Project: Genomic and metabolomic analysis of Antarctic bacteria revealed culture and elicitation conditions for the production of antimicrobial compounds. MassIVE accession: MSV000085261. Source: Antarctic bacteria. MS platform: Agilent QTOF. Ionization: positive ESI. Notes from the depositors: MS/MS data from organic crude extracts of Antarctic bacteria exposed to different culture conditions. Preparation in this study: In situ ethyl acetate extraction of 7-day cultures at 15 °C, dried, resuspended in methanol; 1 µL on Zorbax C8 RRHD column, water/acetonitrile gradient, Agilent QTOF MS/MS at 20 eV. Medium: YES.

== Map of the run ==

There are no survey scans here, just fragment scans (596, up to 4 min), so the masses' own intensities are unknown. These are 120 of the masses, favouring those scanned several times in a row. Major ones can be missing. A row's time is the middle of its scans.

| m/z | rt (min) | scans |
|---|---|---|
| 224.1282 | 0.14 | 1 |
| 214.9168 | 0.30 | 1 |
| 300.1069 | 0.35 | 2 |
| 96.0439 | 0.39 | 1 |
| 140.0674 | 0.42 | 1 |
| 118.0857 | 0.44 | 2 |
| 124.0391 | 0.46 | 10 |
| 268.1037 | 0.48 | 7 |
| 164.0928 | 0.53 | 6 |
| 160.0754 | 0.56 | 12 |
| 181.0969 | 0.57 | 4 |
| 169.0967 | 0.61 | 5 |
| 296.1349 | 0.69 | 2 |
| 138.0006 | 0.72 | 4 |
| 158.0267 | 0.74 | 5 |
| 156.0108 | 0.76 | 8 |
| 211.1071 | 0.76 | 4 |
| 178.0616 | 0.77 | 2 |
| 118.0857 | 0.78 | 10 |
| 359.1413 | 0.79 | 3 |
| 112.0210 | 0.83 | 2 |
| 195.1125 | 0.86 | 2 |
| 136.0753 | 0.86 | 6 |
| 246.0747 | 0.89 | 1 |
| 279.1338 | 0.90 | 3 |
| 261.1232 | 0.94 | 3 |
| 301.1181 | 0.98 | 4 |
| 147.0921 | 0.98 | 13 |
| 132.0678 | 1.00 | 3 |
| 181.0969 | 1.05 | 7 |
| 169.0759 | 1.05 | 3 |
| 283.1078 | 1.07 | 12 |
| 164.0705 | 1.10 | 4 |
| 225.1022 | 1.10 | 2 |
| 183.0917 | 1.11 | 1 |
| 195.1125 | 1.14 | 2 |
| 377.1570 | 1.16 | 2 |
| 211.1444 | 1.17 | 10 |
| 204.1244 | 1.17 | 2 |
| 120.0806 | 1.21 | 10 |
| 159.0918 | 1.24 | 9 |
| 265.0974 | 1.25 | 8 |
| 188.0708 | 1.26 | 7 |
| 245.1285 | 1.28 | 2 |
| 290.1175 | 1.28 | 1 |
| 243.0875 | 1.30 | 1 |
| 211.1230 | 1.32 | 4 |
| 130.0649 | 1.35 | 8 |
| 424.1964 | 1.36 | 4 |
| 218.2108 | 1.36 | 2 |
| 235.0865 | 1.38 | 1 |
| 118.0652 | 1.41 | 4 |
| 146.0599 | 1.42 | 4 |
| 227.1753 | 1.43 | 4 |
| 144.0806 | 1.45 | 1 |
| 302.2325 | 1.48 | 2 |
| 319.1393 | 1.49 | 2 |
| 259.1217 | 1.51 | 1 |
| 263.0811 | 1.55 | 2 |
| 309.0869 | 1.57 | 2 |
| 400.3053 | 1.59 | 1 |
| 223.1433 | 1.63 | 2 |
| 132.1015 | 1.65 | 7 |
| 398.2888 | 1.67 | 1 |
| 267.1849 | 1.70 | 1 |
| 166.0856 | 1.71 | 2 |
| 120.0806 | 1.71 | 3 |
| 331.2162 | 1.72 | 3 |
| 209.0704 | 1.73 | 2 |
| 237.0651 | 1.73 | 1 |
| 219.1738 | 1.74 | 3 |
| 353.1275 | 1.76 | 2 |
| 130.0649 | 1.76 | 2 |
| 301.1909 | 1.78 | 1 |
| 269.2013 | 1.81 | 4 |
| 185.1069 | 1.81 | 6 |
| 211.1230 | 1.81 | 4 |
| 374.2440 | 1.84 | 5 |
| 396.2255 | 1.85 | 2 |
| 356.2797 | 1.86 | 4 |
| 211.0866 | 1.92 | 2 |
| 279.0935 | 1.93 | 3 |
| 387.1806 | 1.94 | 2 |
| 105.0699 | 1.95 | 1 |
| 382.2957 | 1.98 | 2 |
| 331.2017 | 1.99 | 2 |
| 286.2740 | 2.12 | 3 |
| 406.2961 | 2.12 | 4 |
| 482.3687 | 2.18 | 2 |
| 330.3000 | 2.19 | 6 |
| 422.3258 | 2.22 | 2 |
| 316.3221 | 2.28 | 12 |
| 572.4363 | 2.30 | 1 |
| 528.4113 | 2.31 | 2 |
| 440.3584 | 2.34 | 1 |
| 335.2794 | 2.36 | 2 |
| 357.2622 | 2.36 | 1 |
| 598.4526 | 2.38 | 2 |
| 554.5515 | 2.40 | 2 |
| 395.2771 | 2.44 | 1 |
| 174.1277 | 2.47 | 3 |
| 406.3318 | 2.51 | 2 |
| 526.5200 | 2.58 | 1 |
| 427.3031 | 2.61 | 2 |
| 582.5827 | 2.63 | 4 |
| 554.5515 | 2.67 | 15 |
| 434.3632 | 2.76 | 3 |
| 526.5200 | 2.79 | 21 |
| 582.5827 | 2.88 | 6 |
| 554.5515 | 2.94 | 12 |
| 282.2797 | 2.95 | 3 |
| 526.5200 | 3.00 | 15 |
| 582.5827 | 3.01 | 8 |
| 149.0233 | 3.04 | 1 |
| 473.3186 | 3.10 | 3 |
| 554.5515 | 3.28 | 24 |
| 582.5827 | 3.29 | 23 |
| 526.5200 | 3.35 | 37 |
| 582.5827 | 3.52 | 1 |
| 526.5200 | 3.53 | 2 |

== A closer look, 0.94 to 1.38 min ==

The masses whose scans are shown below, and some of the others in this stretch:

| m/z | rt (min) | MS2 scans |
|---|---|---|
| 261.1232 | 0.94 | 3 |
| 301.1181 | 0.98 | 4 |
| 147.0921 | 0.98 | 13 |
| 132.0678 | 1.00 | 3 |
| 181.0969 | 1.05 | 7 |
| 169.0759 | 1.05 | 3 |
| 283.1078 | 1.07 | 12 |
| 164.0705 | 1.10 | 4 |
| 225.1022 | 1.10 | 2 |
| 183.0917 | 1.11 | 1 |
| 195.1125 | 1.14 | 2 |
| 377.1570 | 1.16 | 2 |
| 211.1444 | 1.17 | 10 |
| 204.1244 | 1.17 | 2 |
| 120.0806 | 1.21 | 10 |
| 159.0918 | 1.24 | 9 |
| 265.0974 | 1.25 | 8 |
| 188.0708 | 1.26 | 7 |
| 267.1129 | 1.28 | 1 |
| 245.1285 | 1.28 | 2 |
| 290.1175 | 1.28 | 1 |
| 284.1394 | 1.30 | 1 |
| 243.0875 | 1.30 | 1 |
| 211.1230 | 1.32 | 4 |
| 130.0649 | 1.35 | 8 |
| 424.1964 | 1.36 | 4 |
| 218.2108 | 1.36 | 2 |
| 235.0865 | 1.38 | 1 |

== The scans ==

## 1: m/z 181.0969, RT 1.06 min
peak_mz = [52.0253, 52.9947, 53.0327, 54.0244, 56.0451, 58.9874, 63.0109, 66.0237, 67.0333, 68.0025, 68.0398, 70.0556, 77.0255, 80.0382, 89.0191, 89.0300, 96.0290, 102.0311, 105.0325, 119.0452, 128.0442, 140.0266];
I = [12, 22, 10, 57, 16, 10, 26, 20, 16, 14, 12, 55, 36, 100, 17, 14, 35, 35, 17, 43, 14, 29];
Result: Ion formula probably C9H13N2O2+. Another ion of the same compound would help confirm this. Much of the strong signal is not assigned to this ion.

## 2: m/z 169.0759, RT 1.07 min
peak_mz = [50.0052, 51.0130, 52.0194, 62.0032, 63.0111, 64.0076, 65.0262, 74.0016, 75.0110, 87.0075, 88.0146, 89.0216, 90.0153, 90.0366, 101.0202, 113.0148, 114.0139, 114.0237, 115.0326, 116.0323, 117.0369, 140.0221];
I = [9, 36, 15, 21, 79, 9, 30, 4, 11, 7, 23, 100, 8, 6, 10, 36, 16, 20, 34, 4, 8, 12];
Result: Composition C11H9N2+; not identified further. A better scan would help confirm this. Much of the strong signal is not assigned to this ion.

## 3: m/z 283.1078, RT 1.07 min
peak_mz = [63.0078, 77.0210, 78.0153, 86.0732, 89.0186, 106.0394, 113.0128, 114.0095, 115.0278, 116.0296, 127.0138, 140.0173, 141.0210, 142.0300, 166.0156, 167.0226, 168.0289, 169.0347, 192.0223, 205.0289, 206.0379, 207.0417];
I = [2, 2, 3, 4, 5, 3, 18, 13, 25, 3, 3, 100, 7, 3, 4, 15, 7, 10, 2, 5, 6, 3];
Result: Composition C16H15N2O3+; not identified further. A better scan would help confirm this. Much of the strong signal is not assigned to this ion.

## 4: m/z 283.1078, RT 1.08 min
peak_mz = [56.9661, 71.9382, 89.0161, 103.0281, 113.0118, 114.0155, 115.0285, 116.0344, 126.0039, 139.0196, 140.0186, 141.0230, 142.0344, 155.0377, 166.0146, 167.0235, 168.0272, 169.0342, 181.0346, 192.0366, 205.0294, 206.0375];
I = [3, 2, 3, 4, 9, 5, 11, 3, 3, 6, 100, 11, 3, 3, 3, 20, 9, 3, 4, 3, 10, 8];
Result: Composition C16H15N2O3+; not identified further. A better scan would help confirm this. Much of the strong signal is not assigned to this ion.

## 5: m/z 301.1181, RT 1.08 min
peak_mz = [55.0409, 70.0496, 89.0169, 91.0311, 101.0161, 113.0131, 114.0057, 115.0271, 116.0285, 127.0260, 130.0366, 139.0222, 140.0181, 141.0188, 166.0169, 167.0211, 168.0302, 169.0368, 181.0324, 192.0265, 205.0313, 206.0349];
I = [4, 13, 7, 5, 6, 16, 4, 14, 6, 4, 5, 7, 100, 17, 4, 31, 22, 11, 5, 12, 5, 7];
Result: Composition C16H17N2O4+; not identified further. A better scan would help confirm this. Much of the strong signal is not assigned to this ion.

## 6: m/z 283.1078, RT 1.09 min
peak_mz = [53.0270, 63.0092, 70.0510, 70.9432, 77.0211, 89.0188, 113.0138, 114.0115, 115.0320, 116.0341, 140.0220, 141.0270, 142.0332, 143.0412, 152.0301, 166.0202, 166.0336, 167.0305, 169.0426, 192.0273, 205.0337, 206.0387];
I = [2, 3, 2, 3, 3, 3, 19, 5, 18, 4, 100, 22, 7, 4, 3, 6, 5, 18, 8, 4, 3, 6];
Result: C16H15N2O3+; most likely C16H14N2O3 as [M+H]+. No structure assigned. A better scan would help confirm this.

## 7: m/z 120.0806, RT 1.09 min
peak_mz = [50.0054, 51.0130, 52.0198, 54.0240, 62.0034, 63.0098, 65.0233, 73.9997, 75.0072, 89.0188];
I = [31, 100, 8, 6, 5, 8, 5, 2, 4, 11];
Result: Ion formula probably C8H10N+. Much of the strong signal is not assigned to this ion.

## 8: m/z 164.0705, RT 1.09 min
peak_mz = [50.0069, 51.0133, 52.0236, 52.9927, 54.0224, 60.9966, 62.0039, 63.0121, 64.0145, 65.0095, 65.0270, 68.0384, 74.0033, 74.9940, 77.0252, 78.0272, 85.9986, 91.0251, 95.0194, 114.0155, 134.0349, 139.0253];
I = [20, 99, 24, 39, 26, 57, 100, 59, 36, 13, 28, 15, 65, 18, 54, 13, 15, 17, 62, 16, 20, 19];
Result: Ion formula probably C9H10NO2+. Much of the strong signal is not assigned to this ion.

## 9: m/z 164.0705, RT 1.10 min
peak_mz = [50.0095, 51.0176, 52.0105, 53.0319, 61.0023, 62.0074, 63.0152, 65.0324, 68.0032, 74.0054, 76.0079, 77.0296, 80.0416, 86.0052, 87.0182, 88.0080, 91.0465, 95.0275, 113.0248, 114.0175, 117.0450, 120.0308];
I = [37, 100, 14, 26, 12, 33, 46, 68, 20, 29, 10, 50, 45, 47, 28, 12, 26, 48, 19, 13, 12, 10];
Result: Ion formula probably C9H10NO2+. A better scan would help confirm this. Much of the strong signal is not assigned to this ion.

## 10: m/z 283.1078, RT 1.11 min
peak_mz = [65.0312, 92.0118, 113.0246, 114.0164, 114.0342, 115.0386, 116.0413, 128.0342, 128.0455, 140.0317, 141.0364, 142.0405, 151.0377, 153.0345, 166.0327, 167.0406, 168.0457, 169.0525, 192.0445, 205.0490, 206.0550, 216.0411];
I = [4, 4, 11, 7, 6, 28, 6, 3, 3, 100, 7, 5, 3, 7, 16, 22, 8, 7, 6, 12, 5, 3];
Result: Composition C16H15N2O3+; not identified further. A better scan would help confirm this. Much of the strong signal is not assigned to this ion.

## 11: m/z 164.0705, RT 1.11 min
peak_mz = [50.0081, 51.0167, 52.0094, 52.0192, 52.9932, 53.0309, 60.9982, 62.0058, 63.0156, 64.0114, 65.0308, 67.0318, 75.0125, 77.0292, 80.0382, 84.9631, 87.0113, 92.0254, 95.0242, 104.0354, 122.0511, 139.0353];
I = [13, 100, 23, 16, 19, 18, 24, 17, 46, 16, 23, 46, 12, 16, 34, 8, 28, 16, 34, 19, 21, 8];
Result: Ion formula probably C9H10NO2+. A better scan would help confirm this. Much of the strong signal is not assigned to this ion.

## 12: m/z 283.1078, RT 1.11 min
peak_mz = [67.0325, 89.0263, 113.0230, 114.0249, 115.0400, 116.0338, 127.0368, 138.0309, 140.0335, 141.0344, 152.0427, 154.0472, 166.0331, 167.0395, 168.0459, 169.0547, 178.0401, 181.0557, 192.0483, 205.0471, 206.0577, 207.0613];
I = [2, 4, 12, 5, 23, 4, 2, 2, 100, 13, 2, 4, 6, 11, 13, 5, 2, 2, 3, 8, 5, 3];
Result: C16H15N2O3+; most likely C16H14N2O3 as [M+H]+. No structure assigned. A better scan would help confirm this.
Peak assignments:
206.0577 = C14H8NO+ loss of C2H7NO2
140.0335 = C6H6NO3+ loss of C10H9N
115.0400 = C5H7O3+ loss of C11H8N2
113.0230 = C5H5O3+ loss of C11H10N2

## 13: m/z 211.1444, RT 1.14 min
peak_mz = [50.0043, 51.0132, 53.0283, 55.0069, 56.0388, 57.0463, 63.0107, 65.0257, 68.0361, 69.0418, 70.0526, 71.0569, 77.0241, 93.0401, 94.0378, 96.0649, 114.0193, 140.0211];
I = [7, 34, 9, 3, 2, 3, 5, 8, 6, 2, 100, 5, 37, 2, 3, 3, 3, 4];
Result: Ion formula probably C11H19N2O2+. A better scan would help confirm this.

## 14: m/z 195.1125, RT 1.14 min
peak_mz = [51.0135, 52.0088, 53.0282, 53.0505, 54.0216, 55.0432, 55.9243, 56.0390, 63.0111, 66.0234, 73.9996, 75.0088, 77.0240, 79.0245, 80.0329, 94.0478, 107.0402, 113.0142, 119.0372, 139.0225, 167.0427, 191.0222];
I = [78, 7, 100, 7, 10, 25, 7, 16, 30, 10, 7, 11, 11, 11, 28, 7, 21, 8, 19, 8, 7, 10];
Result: Ion formula probably C10H15N2O2+. A better scan would help confirm this. Much of the strong signal is not assigned to this ion.

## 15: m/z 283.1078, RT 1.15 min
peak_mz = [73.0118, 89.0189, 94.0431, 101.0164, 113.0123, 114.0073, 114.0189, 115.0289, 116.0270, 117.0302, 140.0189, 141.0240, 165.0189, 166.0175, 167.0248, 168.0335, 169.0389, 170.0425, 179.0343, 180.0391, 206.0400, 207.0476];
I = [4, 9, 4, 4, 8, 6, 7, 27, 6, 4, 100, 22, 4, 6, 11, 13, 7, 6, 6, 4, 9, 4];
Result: Composition C16H15N2O3+; not identified further. A better scan would help confirm this. Much of the strong signal is not assigned to this ion.

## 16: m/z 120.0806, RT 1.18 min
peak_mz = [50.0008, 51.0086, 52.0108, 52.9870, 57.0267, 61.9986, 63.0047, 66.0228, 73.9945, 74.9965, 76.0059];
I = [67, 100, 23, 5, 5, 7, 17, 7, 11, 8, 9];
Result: Composition C8H10N+; not identified further.
Peak assignments:
50.0008 = C3N+ loss of C5H10

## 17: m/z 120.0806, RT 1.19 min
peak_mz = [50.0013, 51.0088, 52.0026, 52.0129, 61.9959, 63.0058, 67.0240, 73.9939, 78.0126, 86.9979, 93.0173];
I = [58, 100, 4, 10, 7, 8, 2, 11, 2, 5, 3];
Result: Composition C8H10N+; not identified further.
Peak assignments:
50.0013 = C3N+ loss of C5H10

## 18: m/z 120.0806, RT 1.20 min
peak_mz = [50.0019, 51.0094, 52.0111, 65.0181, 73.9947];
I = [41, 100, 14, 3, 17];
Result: Composition C8H10N+; not identified further.
Peak assignments:
50.0019 = C3N+ loss of C5H10

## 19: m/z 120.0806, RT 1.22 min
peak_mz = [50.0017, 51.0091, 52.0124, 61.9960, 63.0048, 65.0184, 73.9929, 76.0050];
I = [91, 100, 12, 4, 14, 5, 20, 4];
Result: Composition C8H10N+; not identified further.
Peak assignments:
50.0017 = C3N+ loss of C5H10

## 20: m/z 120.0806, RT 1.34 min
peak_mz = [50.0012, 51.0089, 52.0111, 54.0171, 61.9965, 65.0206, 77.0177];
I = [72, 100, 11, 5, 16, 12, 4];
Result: Composition C8H10N+; not identified further.
Peak assignments:
50.0012 = C3N+ loss of C5H10

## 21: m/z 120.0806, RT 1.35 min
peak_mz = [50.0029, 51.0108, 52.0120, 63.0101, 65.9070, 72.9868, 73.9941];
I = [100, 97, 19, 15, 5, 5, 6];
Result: Composition C8H10N+; not identified further.
Peak assignments:
50.0029 = C3N+ loss of C5H10

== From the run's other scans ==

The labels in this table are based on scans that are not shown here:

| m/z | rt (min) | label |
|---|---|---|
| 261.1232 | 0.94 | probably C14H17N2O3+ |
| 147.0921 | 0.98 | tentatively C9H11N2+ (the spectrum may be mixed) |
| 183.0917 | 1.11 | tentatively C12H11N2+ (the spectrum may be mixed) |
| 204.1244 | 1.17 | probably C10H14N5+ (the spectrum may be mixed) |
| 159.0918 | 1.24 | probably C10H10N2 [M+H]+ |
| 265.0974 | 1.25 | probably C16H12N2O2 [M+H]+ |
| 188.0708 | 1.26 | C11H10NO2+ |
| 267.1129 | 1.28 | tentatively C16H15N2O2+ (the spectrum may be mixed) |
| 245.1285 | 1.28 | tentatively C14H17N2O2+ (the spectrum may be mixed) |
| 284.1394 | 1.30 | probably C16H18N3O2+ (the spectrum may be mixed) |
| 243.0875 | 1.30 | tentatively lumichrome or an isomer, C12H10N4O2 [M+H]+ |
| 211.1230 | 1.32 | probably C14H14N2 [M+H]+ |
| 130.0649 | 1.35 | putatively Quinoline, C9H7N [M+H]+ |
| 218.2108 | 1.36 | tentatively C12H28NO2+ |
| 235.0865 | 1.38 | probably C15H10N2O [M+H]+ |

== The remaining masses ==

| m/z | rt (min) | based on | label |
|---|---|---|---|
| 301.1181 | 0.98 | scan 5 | probably C16H17N2O4+ (the spectrum may be mixed) |
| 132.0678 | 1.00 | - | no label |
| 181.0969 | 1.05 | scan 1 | tentatively C9H13N2O2+ (the spectrum may be mixed) |
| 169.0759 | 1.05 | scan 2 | probably C11H9N2+ (the spectrum may be mixed) |
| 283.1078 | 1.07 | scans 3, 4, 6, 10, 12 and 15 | probably C16H14N2O3 [M+H]+ |
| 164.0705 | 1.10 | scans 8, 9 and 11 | tentatively C9H10NO2+ (the spectrum may be mixed) |
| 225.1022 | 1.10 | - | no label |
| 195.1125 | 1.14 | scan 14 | tentatively C10H15N2O2+ (the spectrum may be mixed) |
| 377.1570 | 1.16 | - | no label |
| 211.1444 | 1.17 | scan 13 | tentatively C11H19N2O2+ |
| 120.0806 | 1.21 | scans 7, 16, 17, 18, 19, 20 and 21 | tentatively C8H10N+ (the spectrum may be mixed) |
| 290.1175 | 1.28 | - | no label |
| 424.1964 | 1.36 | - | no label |